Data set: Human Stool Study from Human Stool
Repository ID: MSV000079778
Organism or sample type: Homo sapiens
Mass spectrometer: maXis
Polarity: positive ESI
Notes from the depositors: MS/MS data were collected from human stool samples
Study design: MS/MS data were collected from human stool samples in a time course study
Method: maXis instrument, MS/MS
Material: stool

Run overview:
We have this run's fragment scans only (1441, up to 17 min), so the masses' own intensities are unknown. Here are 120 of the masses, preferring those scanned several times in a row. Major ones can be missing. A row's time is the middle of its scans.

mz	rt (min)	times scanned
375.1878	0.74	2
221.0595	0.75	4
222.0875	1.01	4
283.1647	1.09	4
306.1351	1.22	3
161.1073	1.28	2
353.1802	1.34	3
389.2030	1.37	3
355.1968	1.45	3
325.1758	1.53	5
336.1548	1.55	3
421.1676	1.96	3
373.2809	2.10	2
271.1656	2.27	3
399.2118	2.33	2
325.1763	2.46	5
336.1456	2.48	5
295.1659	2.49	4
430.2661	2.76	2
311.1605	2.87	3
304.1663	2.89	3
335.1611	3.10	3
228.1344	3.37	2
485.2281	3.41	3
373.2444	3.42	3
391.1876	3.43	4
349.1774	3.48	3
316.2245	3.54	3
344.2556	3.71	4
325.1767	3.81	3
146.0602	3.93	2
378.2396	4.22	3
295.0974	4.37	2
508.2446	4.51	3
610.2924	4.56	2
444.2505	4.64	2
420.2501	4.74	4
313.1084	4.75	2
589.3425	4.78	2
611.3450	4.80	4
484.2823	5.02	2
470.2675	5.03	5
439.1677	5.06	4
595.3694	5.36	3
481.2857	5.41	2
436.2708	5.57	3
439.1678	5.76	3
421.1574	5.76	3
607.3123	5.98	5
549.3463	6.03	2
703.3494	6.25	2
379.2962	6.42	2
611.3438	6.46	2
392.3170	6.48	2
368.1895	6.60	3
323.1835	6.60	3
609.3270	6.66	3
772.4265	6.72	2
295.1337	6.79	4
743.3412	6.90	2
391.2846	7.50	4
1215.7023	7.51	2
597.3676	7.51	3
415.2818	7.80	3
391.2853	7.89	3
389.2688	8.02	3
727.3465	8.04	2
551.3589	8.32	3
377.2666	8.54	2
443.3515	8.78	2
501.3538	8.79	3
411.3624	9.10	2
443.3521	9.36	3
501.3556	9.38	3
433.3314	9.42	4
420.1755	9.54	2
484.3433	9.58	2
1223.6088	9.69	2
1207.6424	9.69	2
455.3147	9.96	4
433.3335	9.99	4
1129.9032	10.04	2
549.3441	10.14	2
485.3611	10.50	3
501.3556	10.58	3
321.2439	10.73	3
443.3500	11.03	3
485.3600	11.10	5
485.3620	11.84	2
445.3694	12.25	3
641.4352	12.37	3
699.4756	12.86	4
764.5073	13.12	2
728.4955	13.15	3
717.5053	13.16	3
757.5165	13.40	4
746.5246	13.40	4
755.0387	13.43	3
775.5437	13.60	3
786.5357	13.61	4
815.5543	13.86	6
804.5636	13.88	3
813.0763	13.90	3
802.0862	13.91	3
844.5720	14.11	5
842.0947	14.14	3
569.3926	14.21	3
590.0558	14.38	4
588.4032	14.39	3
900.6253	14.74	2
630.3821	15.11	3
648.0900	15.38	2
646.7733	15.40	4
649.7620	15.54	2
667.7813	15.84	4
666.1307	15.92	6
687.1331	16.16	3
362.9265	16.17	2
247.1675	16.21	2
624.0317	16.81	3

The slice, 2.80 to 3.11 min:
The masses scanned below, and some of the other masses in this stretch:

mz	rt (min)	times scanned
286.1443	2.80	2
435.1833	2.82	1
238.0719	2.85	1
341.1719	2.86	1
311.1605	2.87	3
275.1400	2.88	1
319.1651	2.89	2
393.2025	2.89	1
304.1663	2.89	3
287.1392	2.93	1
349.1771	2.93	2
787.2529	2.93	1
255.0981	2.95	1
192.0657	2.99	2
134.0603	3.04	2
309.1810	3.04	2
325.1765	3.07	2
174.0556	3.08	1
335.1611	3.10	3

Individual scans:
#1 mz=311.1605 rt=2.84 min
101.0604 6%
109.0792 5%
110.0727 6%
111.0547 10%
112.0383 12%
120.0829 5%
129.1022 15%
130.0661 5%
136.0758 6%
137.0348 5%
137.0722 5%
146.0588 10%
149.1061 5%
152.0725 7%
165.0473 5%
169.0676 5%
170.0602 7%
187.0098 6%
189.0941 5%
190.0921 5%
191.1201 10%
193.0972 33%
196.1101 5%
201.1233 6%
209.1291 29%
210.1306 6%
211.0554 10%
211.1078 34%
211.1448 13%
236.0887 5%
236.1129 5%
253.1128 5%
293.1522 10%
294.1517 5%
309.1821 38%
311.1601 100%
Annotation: Losses from the precursor: C6H10O5 to 149.1061. Small ions: 130.0661 C9H8N+, 111.0547 C5H7N2O+, 101.0604 C5H9O2+.

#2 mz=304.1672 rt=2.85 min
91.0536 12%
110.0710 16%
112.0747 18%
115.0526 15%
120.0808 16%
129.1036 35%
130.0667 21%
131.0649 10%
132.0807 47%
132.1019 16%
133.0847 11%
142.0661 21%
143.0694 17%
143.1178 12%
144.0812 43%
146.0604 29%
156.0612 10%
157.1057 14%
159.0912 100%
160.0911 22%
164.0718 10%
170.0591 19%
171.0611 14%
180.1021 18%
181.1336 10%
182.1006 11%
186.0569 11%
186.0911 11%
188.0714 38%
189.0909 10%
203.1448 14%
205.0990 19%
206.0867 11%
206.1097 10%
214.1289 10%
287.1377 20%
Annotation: Ion C16H22N3O3+, likely [M+H]+ of C16H21N3O3; structure open. Estimated probability 0.79. Class: Carboxylic acids and derivatives.
Peaks:
m/z 91.0536 C7H7+
m/z 110.0710 C5H8N3+
m/z 112.0747 C6H10NO+
m/z 120.0808 C8H10N+
m/z 132.0807 C9H10N+
m/z 132.1019 C6H14NO2+
m/z 142.0661 C10H8N+
m/z 143.0694 C7H11O3+
m/z 143.1178 C7H15N2O+
m/z 144.0812 C10H10N+
m/z 146.0604 C9H8NO+
m/z 159.0912 C10H11N2+
m/z 164.0718 C9H10NO2+
m/z 170.0591 C11H8NO+
m/z 180.1021 C10H14NO2+
m/z 181.1336 C10H17N2O+
m/z 186.0911 C12H12NO+
m/z 188.0714 C11H10NO2+
m/z 189.0909 C12H13O2+
m/z 287.1377 C16H19N2O3+
Candidates for C16H21N3O3 [M+H]+, with the chance of each:
0.14 Val-trp, CC(C)C(N)C(=O)NC(Cc1c[nH]c2ccccc12)C(=O)O
0.14 tryptophylvaline, CC(C)C(NC(=O)C(N)Cc1c[nH]c2ccccc12)C(=O)O
0.12 2-(2-aminopentanoylamino)-3-(1H-indol-3-yl)propanoic acid, CCCC(N)C(=O)NC(Cc1c[nH]c2ccccc12)C(=O)O
0.60 none of these

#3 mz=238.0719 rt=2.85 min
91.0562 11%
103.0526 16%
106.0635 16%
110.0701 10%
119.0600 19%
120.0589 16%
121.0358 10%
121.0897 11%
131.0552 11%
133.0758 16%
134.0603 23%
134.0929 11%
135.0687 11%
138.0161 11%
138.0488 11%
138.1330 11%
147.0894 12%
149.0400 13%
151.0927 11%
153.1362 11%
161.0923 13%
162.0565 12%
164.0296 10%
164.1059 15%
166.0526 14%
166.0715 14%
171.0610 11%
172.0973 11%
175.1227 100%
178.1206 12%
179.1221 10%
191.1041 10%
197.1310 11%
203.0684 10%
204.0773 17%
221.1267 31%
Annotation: Small ions: 133.0758 C8H9N2+, 119.0600 C7H7N2+.

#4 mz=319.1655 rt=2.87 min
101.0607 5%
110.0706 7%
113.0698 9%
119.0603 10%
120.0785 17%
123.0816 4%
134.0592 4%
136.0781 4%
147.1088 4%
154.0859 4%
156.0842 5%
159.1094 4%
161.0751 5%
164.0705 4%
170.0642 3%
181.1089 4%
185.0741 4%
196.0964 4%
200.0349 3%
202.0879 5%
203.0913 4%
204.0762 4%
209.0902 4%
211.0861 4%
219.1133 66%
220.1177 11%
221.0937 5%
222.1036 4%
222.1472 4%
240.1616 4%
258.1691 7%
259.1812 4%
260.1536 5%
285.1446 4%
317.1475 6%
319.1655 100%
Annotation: Small ions: 123.0816 C8H11O+, 119.0603 C7H7N2+, 101.0607 C5H9O2+.

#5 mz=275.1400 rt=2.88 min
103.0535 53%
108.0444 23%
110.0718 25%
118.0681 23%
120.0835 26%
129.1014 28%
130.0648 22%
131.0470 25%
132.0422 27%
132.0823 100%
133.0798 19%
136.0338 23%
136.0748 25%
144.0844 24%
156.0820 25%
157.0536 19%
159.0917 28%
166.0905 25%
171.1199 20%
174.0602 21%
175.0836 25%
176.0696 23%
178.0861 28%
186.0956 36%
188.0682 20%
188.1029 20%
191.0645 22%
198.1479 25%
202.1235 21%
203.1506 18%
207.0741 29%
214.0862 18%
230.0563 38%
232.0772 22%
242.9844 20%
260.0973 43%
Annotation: Best ion formula, uncertain: C15H19N2O3+. Much of the strong signal is not assigned to this ion.

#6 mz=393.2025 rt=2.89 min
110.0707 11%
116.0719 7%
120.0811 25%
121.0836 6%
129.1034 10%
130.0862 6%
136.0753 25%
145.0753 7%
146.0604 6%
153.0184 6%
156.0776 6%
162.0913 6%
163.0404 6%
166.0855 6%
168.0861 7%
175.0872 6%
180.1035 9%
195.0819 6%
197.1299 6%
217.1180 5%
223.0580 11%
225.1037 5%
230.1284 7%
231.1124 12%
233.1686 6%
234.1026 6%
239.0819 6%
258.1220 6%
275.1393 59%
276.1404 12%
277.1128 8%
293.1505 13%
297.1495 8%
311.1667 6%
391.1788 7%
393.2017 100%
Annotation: Small ions: 129.1034 C6H13N2O+, 120.0811 C8H10N+, 110.0707 C5H8N3+. Commonly read as 120.0811 (phenylalanine immonium), 110.0707 (histidine immonium), though other structures fit.

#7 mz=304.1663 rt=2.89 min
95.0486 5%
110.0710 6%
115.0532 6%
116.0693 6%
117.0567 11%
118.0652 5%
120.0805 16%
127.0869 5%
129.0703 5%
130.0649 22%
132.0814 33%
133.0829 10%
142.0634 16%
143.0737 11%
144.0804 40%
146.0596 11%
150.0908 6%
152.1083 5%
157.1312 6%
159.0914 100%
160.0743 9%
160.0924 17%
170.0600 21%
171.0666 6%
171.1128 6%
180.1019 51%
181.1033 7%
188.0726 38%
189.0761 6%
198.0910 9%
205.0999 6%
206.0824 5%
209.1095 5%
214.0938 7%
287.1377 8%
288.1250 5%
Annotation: [M+H]+ of C16H21N3O3; a weak lead is tryptophylvaline, CC(C)C(NC(=O)C(N)Cc1c[nH]c2ccccc12)C(=O)O or something close to it. Estimated probability 0.68. Class: Carboxylic acids and derivatives.
Peaks:
m/z 95.0486 C6H7O+
m/z 110.0710 C5H8N3+
m/z 115.0532 C9H7+
m/z 117.0567 C8H7N+•
m/z 118.0652 C8H8N+
m/z 120.0805 C8H10N+
m/z 127.0869 C6H11N2O+
m/z 129.0703 C10H9+
m/z 130.0649 C9H8N+
m/z 132.0814 C9H10N+
m/z 143.0737 C10H9N+•
m/z 144.0804 C10H10N+
m/z 146.0596 C9H8NO+
m/z 150.0908 C9H12NO+
m/z 159.0914 C10H11N2+
m/z 170.0600 C11H8NO+
m/z 171.1128 C8H15N2O2+
m/z 180.1019 C10H14NO2+
m/z 198.0910 C13H12NO+
m/z 206.0824 C11H12NO3+
m/z 287.1377 C16H19N2O3+

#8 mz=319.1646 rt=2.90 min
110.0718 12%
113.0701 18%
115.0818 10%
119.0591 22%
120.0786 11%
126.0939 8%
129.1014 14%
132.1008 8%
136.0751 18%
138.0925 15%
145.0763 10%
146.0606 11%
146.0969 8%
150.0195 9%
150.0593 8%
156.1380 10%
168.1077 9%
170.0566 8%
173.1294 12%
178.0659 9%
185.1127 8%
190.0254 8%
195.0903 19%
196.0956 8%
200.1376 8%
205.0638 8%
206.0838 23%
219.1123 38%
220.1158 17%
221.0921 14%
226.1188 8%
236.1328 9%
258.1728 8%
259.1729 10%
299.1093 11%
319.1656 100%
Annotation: Small ions: 146.0969 C10H12N+.

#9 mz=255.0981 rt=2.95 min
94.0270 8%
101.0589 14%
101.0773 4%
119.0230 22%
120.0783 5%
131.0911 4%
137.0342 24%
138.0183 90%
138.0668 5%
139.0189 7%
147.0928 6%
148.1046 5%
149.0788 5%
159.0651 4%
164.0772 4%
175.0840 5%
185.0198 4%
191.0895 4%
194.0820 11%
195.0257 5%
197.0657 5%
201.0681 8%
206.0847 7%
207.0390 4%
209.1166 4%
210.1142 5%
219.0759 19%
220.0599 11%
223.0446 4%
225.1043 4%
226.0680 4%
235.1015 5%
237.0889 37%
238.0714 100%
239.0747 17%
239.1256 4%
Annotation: Ion formula C11H15N2O5+; adduct and structure open. Estimated probability 1.00.
Peaks:
m/z 101.0589 C5H9O2+
m/z 137.0342 C6H5N2O2+
m/z 138.0183 C6H4NO3+
m/z 147.0928 C9H11N2+
m/z 194.0820 C10H12NO3+
m/z 219.0759 C11H11N2O3+
m/z 220.0599 C11H10NO4+
m/z 238.0714 C11H12NO5+

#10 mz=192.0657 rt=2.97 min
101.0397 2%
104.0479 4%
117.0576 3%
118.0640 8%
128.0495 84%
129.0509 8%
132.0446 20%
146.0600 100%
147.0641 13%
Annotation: Putatively (2-oxo-2,3-dihydro-1H-indol-3-yl)acetic acid (C10H9NO3, [M+H]+): O=C(O)CC1C(O)=Nc2ccccc21 Could also be 2-oxo-1,2,3,4-tetrahydroquinoline-4-carboxylic acid (O=C1CC(C(=O)O)c2ccccc2N1). Compound class: Organoheterocyclic compounds > Indoles and derivatives.
Peaks:
m/z 101.0397 C8H5+
m/z 118.0640 C8H8N+
m/z 128.0495 C9H6N+
m/z 132.0446 C8H6NO+
m/z 146.0600 C9H8NO+

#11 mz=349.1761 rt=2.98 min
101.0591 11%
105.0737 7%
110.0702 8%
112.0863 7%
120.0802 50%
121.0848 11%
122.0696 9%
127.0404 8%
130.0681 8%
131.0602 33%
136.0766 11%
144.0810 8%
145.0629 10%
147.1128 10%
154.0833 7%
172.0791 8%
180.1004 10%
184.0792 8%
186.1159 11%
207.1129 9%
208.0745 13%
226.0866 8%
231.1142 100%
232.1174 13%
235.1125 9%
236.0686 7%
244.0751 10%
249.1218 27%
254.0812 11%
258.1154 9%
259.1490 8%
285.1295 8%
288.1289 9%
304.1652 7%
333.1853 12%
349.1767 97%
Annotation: Small ions: 144.0810 C10H10N+, 136.0766 C8H10NO+, 131.0602 C8H7N2+, 120.0802 C8H10N+. Commonly read as 120.0802 (phenylalanine immonium), though other structures fit. Ranked ion formulas (unconfirmed): C18H25N2O5+ 0.37.

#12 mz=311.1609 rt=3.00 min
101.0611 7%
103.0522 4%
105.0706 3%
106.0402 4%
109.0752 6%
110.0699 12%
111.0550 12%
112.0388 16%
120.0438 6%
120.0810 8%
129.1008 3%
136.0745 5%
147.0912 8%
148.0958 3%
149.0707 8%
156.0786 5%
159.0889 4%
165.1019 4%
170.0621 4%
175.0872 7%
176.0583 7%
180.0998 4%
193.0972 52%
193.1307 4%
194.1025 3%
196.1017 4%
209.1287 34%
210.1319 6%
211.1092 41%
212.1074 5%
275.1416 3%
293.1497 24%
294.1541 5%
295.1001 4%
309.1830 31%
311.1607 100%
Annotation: Formula C15H22N2O5 ([M+H]+), rings plus double bonds: 6. No structure assigned.
Peaks:
m/z 105.0706 C8H9+
m/z 109.0752 C6H9N2+
m/z 111.0550 C5H7N2O+
m/z 112.0388 C5H6NO2+
m/z 120.0438 C7H6NO+
m/z 120.0810 C8H10N+
m/z 147.0912 C9H11N2+
m/z 149.0707 C8H9N2O+
m/z 165.1019 C9H13N2O+
m/z 175.0872 C10H11N2O+
m/z 176.0583 C9H8N2O2+•
m/z 193.0972 C10H13N2O2+
m/z 209.1287 C11H17N2O2+
m/z 211.1092 C10H15N2O3+
m/z 212.1074 C14H14NO+
m/z 293.1497 C15H21N2O4+
m/z 311.1607 precursor

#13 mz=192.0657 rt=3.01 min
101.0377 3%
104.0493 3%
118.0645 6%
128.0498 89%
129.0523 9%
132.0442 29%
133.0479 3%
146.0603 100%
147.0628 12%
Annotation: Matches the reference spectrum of (2-oxo-2,3-dihydro-1H-indol-3-yl)acetic acid. Formula C10H9NO3, ion [M+H]+, structure OC1=Nc2ccccc2C1CC(=O)O. (Organoheterocyclic compounds / Indoles and derivatives).
Peaks:
m/z 101.0377 C8H5+
m/z 104.0493 C7H6N+
m/z 118.0645 C8H8N+
m/z 128.0498 C9H6N+
m/z 132.0442 C8H6NO+ (*C1C(O)=Nc2ccccc21)
m/z 146.0603 C9H8NO+

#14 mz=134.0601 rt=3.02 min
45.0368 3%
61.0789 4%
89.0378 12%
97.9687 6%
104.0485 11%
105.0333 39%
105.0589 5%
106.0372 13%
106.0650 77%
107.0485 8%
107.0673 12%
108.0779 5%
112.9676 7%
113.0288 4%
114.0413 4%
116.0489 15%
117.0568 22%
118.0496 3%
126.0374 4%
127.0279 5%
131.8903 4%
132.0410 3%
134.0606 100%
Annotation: Ion C8H8NO+, likely [M+H]+ of C8H7NO; structure open. Estimated probability 0.98. Class: Indoles and derivatives.
Peaks:
m/z 89.0378 C7H5+
m/z 104.0485 C7H6N+
m/z 105.0333 C7H5O+
m/z 106.0650 C7H8N+
m/z 107.0485 C7H7O+
m/z 116.0489 C8H6N+
m/z 117.0568 C8H7N+•
m/z 134.0606 precursor
Candidates for C8H7NO [M+H]+, with the chance of each:
0.18 2-Oxindole, O=C1Cc2ccccc2N1
0.04 3-hydroxyindole, Oc1c[nH]c2ccccc12
0.78 none of these

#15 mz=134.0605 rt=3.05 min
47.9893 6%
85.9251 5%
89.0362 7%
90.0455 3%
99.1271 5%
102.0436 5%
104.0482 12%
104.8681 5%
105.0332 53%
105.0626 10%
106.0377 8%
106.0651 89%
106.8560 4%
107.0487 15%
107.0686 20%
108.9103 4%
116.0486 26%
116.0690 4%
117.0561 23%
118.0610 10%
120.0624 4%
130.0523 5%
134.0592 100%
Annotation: Ion C8H8NO+, likely [M+H]+ of C8H7NO; structure open. Estimated probability 0.93. Class: Indoles and derivatives. This scan alone may not settle the call.
Peaks:
m/z 105.0332 C7H5O+
m/z 106.0651 C7H8N+
m/z 107.0487 C7H7O+
m/z 116.0486 C8H6N+
m/z 134.0592 precursor
Candidates for C8H7NO [M+H]+, with the chance of each:
0.16 2-Oxindole, O=C1Cc2ccccc2N1
0.04 3-hydroxyindole, Oc1c[nH]c2ccccc12
0.80 none of these

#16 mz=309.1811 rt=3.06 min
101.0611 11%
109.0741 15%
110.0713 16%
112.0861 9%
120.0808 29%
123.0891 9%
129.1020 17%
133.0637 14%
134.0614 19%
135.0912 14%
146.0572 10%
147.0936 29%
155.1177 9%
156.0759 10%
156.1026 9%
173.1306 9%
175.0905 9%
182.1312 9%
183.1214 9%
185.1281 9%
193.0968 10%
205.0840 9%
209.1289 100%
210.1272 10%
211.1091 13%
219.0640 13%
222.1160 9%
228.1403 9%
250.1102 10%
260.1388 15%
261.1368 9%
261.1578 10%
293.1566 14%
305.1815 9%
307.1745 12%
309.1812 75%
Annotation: Small ions: 156.1026 C8H14NO2+, 135.0912 C8H11N2+, 120.0808 C8H10N+. Commonly read as 120.0808 (phenylalanine immonium), though other structures fit. Ranked ion formulas (unconfirmed): C16H25N2O4+ 0.15.

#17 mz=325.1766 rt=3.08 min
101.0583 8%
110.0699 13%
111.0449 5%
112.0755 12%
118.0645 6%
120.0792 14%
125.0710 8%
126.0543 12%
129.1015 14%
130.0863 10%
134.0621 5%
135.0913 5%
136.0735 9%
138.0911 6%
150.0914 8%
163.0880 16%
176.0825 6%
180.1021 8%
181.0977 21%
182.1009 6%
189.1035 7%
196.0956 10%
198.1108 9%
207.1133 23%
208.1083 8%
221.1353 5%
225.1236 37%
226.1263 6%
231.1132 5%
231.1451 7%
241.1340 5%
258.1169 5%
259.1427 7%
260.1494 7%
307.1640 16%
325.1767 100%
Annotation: Best ion formula, uncertain: C16H25N2O5+. Estimated probability 0.55.
Peaks:
m/z 111.0449 C6H7O2+
m/z 112.0755 C6H10NO+
m/z 118.0645 C8H8N+
m/z 125.0710 C6H9N2O+
m/z 126.0543 C6H8NO2+
m/z 129.1015 C6H13N2O+
m/z 130.0863 C6H12NO2+
m/z 135.0913 C8H11N2+
m/z 138.0911 C8H12NO+
m/z 150.0914 C9H12NO+
m/z 176.0825 C11H12O2+•
m/z 180.1021 C10H14NO2+
m/z 181.0977 C9H13N2O2+
m/z 189.1035 C11H13N2O+
m/z 196.0956 C10H14NO3+
m/z 207.1133 C11H15N2O2+
m/z 208.1083 C12H16O3+•
m/z 225.1236 C11H17N2O3+
m/z 231.1132 C13H15N2O2+
m/z 241.1340 C15H17N2O+
m/z 259.1427 C15H19N2O2+
m/z 260.1494 C12H22NO5+
m/z 307.1640 C16H23N2O4+
m/z 325.1767 precursor

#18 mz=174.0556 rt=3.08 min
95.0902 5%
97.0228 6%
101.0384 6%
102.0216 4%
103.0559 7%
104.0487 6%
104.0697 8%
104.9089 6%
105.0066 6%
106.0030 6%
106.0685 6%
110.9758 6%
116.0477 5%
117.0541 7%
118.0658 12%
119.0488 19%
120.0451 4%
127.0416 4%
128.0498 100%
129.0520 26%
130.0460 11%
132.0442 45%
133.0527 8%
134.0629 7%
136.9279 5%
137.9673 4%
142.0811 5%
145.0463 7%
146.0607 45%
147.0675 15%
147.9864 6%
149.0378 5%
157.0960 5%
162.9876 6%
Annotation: Ion formula C10H8NO2+; adduct and structure open. Estimated probability 1.00. Class: Indoles and derivatives.
Peaks:
m/z 101.0384 C8H5+
m/z 104.0487 C7H6N+
m/z 118.0658 C8H8N+
m/z 119.0488 C8H7O+
m/z 120.0451 C7H6NO+
m/z 128.0498 C9H6N+
m/z 132.0442 C8H6NO+
m/z 146.0607 C9H8NO+

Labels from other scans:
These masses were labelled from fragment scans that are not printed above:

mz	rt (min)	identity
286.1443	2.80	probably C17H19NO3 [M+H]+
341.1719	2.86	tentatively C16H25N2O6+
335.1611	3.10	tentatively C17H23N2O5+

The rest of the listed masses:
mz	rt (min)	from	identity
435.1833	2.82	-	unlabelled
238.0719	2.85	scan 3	unlabelled
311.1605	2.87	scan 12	probably C15H22N2O5 [M+H]+
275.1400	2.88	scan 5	tentatively C15H19N2O3+ (the spectrum may be mixed)
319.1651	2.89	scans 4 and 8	unlabelled
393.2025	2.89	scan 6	unlabelled
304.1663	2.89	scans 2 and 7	tentatively tryptophylvaline or an isomer, C16H21N3O3 [M+H]+
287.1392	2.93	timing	probably [M+H-NH3]+ of the molecule that gives 304.1663 (tentatively tryptophylvaline or an isomer)
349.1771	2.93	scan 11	unlabelled
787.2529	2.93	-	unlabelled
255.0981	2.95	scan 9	C11H15N2O5+
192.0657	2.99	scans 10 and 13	putatively (2-oxo-2,3-dihydro-1H-indol-3-yl)acetic acid or an isomer, C10H9NO3 [M+H]+
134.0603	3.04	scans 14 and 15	probably C8H7NO [M+H]+
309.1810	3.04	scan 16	unlabelled
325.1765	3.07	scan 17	tentatively C16H25N2O5+
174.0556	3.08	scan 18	C10H8NO2+

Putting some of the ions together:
- At 2.89 min, 2 masses probably come from one molecule, tentatively tryptophylvaline or an isomer (C16H21N3O3): 304.1663 [M+H]+ and 287.1392 [M+H-NH3]+.